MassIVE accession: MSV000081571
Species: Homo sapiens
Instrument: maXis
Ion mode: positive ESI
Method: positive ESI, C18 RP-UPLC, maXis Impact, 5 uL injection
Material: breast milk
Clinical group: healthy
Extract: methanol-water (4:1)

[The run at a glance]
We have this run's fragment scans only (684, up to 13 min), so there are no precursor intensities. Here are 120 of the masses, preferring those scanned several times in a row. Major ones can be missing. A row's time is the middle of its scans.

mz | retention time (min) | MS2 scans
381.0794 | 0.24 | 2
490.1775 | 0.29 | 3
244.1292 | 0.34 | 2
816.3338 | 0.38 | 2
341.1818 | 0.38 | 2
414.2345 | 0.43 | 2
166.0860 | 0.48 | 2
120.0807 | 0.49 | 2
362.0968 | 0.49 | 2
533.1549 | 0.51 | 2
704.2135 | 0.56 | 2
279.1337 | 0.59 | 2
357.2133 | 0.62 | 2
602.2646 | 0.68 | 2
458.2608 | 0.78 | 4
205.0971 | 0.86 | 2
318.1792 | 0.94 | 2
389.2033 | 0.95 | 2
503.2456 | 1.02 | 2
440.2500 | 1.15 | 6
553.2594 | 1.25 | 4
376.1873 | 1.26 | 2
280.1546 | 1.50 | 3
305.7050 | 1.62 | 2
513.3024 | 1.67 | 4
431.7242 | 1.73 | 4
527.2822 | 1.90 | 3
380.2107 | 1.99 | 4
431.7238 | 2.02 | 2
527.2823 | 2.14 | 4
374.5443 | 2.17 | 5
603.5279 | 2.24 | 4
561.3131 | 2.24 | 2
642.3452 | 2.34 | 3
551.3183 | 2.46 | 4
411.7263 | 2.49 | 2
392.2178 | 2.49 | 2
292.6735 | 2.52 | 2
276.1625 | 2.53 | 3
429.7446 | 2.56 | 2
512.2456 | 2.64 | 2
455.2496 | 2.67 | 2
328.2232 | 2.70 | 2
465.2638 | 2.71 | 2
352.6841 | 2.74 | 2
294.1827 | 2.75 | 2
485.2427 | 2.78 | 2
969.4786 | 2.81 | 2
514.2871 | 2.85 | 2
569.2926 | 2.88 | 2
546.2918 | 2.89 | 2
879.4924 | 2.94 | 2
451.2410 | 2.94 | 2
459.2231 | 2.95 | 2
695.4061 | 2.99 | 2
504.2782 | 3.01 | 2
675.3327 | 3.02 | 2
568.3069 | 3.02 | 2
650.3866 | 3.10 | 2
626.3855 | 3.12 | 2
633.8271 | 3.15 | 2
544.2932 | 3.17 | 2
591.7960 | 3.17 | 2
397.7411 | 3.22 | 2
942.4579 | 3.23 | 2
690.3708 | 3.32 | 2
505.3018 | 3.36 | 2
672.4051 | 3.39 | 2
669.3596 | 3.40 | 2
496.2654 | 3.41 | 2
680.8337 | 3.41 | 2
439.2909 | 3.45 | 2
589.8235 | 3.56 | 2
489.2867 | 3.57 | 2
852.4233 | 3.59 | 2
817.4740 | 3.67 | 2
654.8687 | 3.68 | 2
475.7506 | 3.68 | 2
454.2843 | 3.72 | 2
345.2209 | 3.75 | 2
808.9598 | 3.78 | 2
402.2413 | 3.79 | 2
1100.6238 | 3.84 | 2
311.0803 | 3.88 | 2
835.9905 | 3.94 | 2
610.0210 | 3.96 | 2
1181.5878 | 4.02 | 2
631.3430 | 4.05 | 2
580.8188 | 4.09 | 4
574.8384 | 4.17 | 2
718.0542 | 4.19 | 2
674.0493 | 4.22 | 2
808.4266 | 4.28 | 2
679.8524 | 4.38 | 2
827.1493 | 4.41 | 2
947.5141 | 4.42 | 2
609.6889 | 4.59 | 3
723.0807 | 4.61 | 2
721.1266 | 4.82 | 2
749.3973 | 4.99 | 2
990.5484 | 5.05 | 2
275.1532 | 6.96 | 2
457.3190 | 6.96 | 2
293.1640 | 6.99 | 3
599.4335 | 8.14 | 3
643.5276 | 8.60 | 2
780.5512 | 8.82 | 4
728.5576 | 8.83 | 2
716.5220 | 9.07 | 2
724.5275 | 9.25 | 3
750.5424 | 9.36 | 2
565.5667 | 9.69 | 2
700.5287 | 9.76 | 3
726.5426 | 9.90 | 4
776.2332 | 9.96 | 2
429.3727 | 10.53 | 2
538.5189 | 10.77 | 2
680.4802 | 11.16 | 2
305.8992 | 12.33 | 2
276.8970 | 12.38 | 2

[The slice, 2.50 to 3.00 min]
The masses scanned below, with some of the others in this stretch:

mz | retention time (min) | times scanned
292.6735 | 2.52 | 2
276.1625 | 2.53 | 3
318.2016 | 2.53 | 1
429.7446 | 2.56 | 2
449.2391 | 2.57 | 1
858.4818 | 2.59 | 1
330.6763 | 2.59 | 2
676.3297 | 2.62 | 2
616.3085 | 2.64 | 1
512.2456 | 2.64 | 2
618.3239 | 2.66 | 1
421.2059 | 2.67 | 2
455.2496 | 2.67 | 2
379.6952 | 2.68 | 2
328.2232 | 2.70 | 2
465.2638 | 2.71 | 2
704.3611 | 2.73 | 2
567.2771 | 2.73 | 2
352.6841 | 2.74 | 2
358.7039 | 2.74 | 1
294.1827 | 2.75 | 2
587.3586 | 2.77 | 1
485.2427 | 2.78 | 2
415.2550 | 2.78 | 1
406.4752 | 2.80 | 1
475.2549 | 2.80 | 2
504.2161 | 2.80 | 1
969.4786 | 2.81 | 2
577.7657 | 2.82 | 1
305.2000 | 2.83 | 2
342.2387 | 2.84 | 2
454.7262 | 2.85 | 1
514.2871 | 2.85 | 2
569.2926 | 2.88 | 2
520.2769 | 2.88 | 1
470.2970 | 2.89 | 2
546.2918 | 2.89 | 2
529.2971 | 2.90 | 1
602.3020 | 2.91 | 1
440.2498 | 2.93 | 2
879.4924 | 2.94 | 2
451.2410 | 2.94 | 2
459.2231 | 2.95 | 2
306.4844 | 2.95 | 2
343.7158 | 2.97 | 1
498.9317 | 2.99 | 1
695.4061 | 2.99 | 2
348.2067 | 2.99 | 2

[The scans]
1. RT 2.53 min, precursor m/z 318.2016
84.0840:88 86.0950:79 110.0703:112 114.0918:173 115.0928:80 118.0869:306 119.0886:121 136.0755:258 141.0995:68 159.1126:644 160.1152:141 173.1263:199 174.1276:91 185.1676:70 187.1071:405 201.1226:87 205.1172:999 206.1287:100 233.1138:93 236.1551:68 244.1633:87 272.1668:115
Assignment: Ion C14H28N3O5+, likely [M+H]+ of C14H27N3O5; structure open. A better scan would help confirm this. Estimated probability 0.72.
Structure candidates for C14H27N3O5 [M+H]+, most likely first: Leu-Ser-Val, CC(C)CC(N)C(=O)NC(CO)C(=O)NC(C(=O)O)C(C)C: 0.10; Ile-Ser-Val, CCC(C)C(N)C(=O)NC(CO)C(=O)NC(C(=O)O)C(C)C: 0.09; Ser-Leu-Val, CC(C)CC(NC(=O)C(N)CO)C(=O)NC(C(=O)O)C(C)C: 0.04; something else: 0.77

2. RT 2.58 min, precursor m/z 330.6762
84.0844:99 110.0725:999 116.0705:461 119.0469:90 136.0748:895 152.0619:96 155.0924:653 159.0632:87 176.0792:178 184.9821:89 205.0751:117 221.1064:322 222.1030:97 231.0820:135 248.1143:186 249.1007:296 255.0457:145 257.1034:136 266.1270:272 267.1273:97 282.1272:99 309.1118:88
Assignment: Fragments with one fitting formula: 116.0705 C5H10NO2+. No formula scored well. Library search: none.

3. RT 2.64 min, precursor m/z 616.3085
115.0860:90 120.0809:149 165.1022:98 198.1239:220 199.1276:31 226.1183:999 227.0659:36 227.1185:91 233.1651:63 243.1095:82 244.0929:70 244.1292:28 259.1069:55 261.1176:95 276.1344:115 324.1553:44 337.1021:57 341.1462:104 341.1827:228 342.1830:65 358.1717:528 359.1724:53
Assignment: Fragments with one fitting formula: 120.0809 C8H10N+, 115.0860 C5H11N2O+. No formula scored well. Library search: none.

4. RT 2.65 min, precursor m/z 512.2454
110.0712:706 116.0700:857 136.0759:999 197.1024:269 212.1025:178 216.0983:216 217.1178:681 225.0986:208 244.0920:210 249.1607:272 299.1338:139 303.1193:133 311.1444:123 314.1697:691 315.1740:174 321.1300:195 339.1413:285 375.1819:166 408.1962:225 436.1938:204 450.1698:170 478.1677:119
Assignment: Fragments with one fitting formula: 136.0759 C8H10NO+, 116.0700 C5H10NO2+, 110.0712 C5H8N3+. Often a marker: 136.0759 (tyrosine immonium), 110.0712 (histidine immonium); isomers are possible. No formula scored well. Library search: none.

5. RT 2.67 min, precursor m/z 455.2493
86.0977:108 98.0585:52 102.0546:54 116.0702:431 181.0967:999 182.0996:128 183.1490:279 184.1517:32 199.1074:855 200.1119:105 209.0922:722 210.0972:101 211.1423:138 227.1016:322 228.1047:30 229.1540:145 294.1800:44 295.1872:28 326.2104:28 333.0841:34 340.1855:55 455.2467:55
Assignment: Assigned product ions: 209.0922 C10H13N2O3+, 199.1074 C9H15N2O3+, 181.0967 C9H13N2O2+. Ion C21H35N4O7+, likely [M+H]+ of C21H34N4O7; structure open. Estimated probability 1.00. Class: Polypeptides.
Structure candidates for C21H34N4O7 [M+H]+, most likely first: CC(C)CC(NC(=O)C1CCCN1C(=O)C(N)CCC(=O)O)C(=O)N1CCCC1C(=O)O (in silico): 0.13; CCC(C)C(NC(=O)C1CCCN1C(=O)C(N)CCC(=O)O)C(=O)N1CCCC1C(=O)O (in silico): 0.07; something else: 0.80

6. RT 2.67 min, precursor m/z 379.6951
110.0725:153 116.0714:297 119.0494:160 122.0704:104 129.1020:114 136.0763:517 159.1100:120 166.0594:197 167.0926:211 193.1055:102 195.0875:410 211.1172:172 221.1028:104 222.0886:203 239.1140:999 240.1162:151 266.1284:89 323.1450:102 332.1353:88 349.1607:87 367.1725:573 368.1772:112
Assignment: Fragments with one fitting formula: 136.0763 C8H10NO+, 116.0714 C5H10NO2+. Often a marker: 136.0763 (tyrosine immonium); isomers are possible. No formula scored well. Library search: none.

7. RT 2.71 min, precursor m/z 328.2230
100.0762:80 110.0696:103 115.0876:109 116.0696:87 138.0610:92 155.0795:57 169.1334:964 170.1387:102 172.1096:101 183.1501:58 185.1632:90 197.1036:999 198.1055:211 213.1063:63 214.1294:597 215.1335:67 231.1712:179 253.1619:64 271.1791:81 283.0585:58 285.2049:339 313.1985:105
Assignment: Tentative composition C16H30N3O4+. A better scan would help confirm this.

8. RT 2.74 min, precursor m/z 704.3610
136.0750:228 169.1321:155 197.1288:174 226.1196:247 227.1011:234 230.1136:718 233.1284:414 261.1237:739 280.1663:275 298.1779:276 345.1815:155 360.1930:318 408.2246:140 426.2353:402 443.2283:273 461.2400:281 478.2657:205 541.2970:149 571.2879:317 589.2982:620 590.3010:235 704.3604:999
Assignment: Peaks explained: 261.1237 C14H17N2O3+, 230.1136 C9H16N3O4+. Ion C33H50N7O10+, likely [M+H]+ of C33H49N7O10; structure open. Estimated probability 1.00. Class: Polypeptides.
Structure candidates for C33H49N7O10 [M+H]+, most likely first: CC(C)C(NC(=O)C1CCCN1C(=O)C(N)Cc1ccc(O)cc1)C(=O)NC(C(=O)NC(CCC(N)=O)C(=O)N1CCCC1C(=O)O)C(C)O (in silico): 0.18; something else: 0.82

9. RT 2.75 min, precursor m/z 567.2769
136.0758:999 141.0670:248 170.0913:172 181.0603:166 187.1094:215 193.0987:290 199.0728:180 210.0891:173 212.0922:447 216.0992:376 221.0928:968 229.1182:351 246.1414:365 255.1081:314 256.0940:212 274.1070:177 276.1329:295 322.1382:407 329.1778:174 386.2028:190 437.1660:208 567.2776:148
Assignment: Fragments with one fitting formula: 136.0758 C8H10NO+. Often a marker: 136.0758 (tyrosine immonium); isomers are possible. No formula scored well. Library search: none.

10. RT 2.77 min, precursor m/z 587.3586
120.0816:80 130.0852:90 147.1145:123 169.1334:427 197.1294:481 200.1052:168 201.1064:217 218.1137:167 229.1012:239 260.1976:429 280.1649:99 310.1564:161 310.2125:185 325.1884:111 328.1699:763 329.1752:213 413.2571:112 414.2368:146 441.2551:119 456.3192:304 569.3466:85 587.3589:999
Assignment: Fragments: 328.1699 C15H26N3O3S+, 197.1294 C10H17N2O2+. Ion C27H51N6O6S+, likely [M+H]+ of C27H50N6O6S; structure open. Estimated probability 0.97. Class: Polypeptides.
Structure candidates for C27H50N6O6S [M+H]+, most likely first: CSCCC(N)C(=O)N1CCCC1C(=O)NC(C(=O)NC(CC(C)C)C(=O)NC(CCCCN)C(=O)O)C(C)C (in silico): 0.12; CCC(C)C(NC(=O)C(NC(=O)C1CCCN1C(=O)C(N)CCSC)C(C)C)C(=O)NC(CCCCN)C(=O)O (in silico): 0.06; CSCCC(NC(=O)C1CCCN1C(=O)C(N)C(C)C)C(=O)NC(CC(C)C)C(=O)NC(CCCCN)C(=O)O: 0.05; something else: 0.77

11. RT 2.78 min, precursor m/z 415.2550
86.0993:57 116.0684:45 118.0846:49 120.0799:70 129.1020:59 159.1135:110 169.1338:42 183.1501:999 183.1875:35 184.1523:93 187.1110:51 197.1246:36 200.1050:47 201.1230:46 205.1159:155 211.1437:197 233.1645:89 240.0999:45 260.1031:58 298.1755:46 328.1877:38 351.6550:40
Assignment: Peaks explained: 211.1437 C11H19N2O2+, 183.1501 C10H19N2O+, 159.1135 C7H15N2O2+. Ion C19H35N4O6+, likely [M+H]+ of C19H34N4O6; structure open. Estimated probability 0.93. Class: Polypeptides.
Structure candidates for C19H34N4O6 [M+H]+, most likely first: CCC(C)C(NC(=O)C1CCCN1)C(=O)NC(CO)C(=O)NC(C(=O)O)C(C)C (in silico): 0.13; CC(C)CC(NC(=O)C1CCCN1)C(=O)NC(CO)C(=O)NC(C(=O)O)C(C)C (in silico): 0.08; something else: 0.79

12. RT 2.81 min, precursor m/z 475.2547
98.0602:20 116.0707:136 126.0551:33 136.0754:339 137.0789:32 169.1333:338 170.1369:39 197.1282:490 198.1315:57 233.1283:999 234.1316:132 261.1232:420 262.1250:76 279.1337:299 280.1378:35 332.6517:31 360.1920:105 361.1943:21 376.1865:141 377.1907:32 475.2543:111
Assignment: Fragments: 261.1232 C14H17N2O3+, 233.1283 C13H17N2O2+, 197.1282 C10H17N2O2+. Ion C24H35N4O6+, likely [M+H]+ of C24H34N4O6; structure open. Estimated probability 0.98. Class: Polypeptides.
Structure candidates for C24H34N4O6 [M+H]+, most likely first: CC(C)C(N)C(=O)N1CCCC1C(=O)NC(Cc1ccc(O)cc1)C(=O)N1CCCC1C(=O)O (in silico): 0.23; something else: 0.77

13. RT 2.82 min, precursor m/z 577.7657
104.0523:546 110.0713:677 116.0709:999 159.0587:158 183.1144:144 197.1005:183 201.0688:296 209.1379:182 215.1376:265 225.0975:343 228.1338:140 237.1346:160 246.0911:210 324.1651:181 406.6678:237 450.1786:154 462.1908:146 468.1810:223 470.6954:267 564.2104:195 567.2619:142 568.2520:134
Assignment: Fragments with one fitting formula: 116.0709 C5H10NO2+, 110.0713 C5H8N3+. Often a marker: 110.0713 (histidine immonium); isomers are possible. No formula scored well. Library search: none.

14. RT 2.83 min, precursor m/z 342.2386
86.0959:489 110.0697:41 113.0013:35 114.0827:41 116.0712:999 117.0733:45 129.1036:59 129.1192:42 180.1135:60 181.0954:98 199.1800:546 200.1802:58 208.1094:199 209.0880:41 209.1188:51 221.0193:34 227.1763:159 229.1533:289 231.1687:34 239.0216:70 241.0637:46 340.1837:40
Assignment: Fragment formulas: 227.1763 C12H23N2O2+, 199.1800 C11H23N2O+, 116.0712 C5H10NO2+, 86.0959 C5H12N+. Ion C17H32N3O4+, likely [M+H]+ of C17H31N3O4; structure open. Estimated probability 0.81.
Structure candidates for C17H31N3O4 [M+H]+, most likely first: Ile-Ile-Pro, CCC(C)C(N)C(=O)NC(C(=O)N1CCCC1C(=O)O)C(C)CC: 0.20; Leu-Ile-Pro, CCC(C)C(NC(=O)C(N)CC(C)C)C(=O)N1CCCC1C(=O)O: 0.19; Ile-Leu-Pro, CCC(C)C(N)C(=O)NC(CC(C)C)C(=O)N1CCCC1C(=O)O: 0.16; Leu-Leu-Pro, CC(C)CC(N)C(=O)NC(CC(C)C)C(=O)N1CCCC1C(=O)O: 0.12; something else: 0.33

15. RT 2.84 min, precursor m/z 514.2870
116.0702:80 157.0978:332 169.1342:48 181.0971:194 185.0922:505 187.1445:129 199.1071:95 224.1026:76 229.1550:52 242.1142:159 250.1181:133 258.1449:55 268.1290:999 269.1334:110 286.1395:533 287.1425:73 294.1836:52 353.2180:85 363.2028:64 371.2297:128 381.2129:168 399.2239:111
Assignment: Fragments: 286.1395 C12H20N3O5+, 268.1290 C12H18N3O4+, 185.0922 C8H13N2O3+. Ion C23H40N5O8+, likely [M+H]+ of C23H39N5O8; structure open. Estimated probability 1.00. Class: Polypeptides.
Structure candidates for C23H39N5O8 [M+H]+, most likely first: CCC(C)C(NC(=O)C(NC(=O)C1CCCN1C(=O)C(N)CO)C(C)O)C(=O)N1CCCC1C(=O)O (in silico): 0.07; CC(C)CC(NC(=O)C(NC(=O)C1CCCN1C(=O)C(N)CO)C(C)O)C(=O)N1CCCC1C(=O)O (in silico): 0.04; something else: 0.89

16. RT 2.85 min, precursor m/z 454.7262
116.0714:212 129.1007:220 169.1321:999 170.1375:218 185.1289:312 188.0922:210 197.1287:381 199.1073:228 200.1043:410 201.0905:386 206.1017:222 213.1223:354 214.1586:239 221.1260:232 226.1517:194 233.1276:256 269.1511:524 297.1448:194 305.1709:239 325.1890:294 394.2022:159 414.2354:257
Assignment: Fragments with one fitting formula: 116.0714 C5H10NO2+. No formula scored well. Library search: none.

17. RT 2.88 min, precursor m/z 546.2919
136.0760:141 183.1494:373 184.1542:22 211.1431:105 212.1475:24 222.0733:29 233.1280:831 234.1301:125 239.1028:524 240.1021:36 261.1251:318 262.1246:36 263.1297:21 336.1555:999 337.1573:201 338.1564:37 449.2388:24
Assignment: Fragments: 336.1555 C16H22N3O5+, 233.1280 C13H17N2O2+. Ion C27H40N5O7+, likely [M+H]+ of C27H39N5O7; structure open. Estimated probability 1.00. Class: Polypeptides.
Structure candidates for C27H39N5O7 [M+H]+, most likely first: CCC(C)C(NC(=O)C1CCCN1)C(=O)N1CCCC1C(=O)NC(Cc1ccc(O)cc1)C(=O)NCC(=O)O (in silico): 0.14; CC(C)CC(NC(=O)C1CCCN1)C(=O)N1CCCC1C(=O)NC(Cc1ccc(O)cc1)C(=O)NCC(=O)O (in silico): 0.03; something else: 0.83

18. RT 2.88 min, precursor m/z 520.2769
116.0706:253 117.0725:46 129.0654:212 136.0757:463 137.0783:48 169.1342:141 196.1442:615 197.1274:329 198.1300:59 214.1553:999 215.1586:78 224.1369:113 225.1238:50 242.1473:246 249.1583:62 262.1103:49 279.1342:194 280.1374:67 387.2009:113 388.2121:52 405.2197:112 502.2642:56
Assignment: Assigned product ions: 214.1553 C10H20N3O2+, 196.1442 C10H18N3O+. Ion C25H38N5O7+, likely [M+H]+ of C25H37N5O7; structure open. Estimated probability 0.99.
Structure candidates for C25H37N5O7 [M+H]+, most likely first: CC(C)CC(NC(=O)C(N)CCC(N)=O)C(=O)NC(Cc1ccc(O)cc1)C(=O)N1CCCC1C(=O)O (in silico): 0.05; CCC(C)C(NC(=O)C(N)CCC(N)=O)C(=O)NC(Cc1ccc(O)cc1)C(=O)N1CCCC1C(=O)O (in silico): 0.05; something else: 0.90

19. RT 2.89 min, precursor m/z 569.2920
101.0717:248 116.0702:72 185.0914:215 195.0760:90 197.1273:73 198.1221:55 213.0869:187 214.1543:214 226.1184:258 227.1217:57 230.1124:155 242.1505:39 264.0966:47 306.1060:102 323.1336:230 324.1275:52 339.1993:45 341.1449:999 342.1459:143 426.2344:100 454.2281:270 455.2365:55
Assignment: Assigned product ions: 454.2281 C20H32N5O7+, 341.1449 C14H21N4O6+, 101.0717 C4H9N2O+. Ion C25H41N6O9+, likely [M+H]+ of C25H40N6O9; structure open. Estimated probability 0.99.
Structure candidates for C25H40N6O9 [M+H]+, most likely first: CCC(C)C(NC(=O)C(CCC(N)=O)NC(=O)C1CCCN1C(=O)C(N)CC(=O)O)C(=O)N1CCCC1C(=O)O (in silico): 0.11; CC(C)CC(NC(=O)C(CCC(N)=O)NC(=O)C1CCCN1C(=O)C(N)CC(=O)O)C(=O)N1CCCC1C(=O)O (in silico): 0.07; something else: 0.82

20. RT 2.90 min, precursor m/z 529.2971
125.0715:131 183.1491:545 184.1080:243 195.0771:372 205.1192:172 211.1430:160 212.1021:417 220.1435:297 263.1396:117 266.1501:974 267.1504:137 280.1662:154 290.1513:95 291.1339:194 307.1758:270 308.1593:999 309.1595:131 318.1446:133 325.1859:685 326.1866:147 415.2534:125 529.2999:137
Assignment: Peaks explained: 266.1501 C13H20N3O3+, 195.0771 C9H11N2O3+, 184.1080 C8H14N3O2+, 183.1491 C10H19N2O+. Ion C23H41N6O8+, likely [M+H]+ of C23H40N6O8; structure open. Estimated probability 0.99. Class: Carboxylic acids and derivatives.

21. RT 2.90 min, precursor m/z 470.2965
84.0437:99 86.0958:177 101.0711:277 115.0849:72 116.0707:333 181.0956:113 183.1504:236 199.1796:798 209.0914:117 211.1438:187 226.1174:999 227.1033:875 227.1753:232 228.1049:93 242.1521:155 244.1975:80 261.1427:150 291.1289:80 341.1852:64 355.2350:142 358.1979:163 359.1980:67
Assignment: Fragment formulas: 227.1753 C12H23N2O2+, 227.1033 C10H15N2O4+, 211.1438 C11H19N2O2+, 116.0707 C5H10NO2+, 101.0711 C4H9N2O+, 86.0958 C5H12N+. Ion C22H40N5O6+, likely [M+H]+ of C22H39N5O6; structure open. Estimated probability 0.85.

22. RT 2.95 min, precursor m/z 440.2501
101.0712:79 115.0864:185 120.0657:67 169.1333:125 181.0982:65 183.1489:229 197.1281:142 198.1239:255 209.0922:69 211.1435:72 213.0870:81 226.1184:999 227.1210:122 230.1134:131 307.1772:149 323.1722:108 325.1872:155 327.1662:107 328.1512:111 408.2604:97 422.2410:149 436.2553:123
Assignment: Neutral losses: H2O to 422.2410. Candidate ion formulas, none certain: C20H34N5O6+ 0.54. If right, neutral C20H33N5O6, [M+H]+. Under C20H34N5O6+: assigned product ions: 198.1239 C9H16N3O2+, 183.1489 C10H19N2O+. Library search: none.

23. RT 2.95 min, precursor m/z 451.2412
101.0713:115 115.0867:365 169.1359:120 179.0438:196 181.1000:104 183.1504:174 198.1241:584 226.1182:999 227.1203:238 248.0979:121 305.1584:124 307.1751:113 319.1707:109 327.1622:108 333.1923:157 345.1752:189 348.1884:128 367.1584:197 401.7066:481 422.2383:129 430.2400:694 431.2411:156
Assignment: Fragments with one fitting formula: 115.0867 C5H11N2O+, 101.0713 C4H9N2O+. No formula scored well. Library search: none.

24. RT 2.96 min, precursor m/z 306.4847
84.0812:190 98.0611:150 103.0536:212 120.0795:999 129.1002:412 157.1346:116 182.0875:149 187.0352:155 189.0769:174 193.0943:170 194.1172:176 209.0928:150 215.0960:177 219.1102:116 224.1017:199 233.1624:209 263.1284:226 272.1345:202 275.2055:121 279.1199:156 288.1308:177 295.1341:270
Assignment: Fragments with one fitting formula: 103.0536 C8H7+, 84.0812 C5H10N+. Often a marker: 84.0812 (lysine or pipecolate immonium); isomers are possible. No formula scored well. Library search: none.

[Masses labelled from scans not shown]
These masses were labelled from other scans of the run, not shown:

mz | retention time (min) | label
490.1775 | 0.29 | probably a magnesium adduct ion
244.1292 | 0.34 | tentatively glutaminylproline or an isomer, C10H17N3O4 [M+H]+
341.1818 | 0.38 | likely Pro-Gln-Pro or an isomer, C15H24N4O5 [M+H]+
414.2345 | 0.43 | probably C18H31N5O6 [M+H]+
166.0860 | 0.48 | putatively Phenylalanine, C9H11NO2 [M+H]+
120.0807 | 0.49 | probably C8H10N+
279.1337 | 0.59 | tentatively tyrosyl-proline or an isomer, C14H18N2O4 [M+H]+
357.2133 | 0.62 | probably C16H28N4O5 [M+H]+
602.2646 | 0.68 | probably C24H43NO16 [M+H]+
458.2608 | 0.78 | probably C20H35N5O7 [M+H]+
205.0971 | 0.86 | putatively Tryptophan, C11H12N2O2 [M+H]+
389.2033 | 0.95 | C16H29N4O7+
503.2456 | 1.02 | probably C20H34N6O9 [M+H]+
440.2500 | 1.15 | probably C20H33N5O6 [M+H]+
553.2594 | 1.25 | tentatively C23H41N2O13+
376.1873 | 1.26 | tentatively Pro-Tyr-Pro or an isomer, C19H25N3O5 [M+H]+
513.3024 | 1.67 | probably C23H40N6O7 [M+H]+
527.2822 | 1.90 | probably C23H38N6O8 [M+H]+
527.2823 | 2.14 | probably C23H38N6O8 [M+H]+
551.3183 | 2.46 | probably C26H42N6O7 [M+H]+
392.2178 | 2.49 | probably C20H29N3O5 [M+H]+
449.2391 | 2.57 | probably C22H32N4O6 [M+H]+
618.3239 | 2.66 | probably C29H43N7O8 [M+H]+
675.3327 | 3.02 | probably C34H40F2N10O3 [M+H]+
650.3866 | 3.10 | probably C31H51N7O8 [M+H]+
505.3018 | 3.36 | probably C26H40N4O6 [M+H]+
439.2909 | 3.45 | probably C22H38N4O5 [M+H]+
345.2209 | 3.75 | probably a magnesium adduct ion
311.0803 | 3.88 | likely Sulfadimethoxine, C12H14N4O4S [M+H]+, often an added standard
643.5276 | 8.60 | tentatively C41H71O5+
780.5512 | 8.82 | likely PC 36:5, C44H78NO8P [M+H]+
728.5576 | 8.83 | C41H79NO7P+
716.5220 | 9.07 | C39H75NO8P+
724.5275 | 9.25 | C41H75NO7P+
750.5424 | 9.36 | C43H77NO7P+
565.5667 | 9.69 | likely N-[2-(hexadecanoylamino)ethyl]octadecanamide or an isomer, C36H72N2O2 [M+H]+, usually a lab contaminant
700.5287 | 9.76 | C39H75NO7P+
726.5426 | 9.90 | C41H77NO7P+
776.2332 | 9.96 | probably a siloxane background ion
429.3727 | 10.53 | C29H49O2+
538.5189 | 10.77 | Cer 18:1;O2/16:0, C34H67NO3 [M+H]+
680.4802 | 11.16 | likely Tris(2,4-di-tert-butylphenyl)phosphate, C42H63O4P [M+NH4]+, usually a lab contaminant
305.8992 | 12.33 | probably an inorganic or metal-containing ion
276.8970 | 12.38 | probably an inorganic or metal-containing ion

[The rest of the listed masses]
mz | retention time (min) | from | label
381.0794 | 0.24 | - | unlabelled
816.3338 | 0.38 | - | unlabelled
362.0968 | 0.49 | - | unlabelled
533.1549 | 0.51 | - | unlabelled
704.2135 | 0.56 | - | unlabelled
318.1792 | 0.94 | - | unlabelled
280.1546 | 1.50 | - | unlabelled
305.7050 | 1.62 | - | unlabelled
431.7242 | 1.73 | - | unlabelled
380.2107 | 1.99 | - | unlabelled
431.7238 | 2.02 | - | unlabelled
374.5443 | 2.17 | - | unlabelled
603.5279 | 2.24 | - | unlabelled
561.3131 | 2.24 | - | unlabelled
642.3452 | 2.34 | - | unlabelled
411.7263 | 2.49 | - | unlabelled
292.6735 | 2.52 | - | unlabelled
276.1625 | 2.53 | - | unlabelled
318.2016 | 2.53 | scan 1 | probably C14H27N3O5 [M+H]+
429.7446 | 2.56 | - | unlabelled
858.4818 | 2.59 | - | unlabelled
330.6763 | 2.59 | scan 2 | unlabelled
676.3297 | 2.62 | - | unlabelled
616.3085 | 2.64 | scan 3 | unlabelled
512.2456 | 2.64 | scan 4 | unlabelled
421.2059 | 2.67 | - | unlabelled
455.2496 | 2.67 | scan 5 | probably C21H34N4O7 [M+H]+
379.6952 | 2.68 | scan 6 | unlabelled
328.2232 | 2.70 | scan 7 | tentatively C16H30N3O4+
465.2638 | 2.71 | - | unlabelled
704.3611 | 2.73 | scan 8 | probably C33H49N7O10 [M+H]+
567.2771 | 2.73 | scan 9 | unlabelled
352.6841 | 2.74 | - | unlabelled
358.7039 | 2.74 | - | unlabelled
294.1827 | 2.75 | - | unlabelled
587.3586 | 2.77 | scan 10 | probably C27H50N6O6S [M+H]+
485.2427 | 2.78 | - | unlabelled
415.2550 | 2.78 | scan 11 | probably C19H34N4O6 [M+H]+
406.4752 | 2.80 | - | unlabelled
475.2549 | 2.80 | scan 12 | probably C24H34N4O6 [M+H]+
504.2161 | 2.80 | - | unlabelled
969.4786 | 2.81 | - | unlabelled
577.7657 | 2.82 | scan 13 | unlabelled
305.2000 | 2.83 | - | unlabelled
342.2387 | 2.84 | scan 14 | probably C17H31N3O4 [M+H]+
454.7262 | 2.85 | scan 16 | unlabelled
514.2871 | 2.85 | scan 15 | probably C23H39N5O8 [M+H]+
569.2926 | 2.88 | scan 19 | probably C25H40N6O9 [M+H]+
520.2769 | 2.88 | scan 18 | probably C25H37N5O7 [M+H]+
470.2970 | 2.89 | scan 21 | probably C22H39N5O6 [M+H]+
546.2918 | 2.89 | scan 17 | probably C27H39N5O7 [M+H]+
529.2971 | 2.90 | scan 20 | probably C23H40N6O8 [M+H]+
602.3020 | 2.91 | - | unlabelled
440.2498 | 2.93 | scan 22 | unlabelled
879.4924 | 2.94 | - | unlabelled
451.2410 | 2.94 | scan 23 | unlabelled
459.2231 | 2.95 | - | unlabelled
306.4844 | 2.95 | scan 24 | unlabelled
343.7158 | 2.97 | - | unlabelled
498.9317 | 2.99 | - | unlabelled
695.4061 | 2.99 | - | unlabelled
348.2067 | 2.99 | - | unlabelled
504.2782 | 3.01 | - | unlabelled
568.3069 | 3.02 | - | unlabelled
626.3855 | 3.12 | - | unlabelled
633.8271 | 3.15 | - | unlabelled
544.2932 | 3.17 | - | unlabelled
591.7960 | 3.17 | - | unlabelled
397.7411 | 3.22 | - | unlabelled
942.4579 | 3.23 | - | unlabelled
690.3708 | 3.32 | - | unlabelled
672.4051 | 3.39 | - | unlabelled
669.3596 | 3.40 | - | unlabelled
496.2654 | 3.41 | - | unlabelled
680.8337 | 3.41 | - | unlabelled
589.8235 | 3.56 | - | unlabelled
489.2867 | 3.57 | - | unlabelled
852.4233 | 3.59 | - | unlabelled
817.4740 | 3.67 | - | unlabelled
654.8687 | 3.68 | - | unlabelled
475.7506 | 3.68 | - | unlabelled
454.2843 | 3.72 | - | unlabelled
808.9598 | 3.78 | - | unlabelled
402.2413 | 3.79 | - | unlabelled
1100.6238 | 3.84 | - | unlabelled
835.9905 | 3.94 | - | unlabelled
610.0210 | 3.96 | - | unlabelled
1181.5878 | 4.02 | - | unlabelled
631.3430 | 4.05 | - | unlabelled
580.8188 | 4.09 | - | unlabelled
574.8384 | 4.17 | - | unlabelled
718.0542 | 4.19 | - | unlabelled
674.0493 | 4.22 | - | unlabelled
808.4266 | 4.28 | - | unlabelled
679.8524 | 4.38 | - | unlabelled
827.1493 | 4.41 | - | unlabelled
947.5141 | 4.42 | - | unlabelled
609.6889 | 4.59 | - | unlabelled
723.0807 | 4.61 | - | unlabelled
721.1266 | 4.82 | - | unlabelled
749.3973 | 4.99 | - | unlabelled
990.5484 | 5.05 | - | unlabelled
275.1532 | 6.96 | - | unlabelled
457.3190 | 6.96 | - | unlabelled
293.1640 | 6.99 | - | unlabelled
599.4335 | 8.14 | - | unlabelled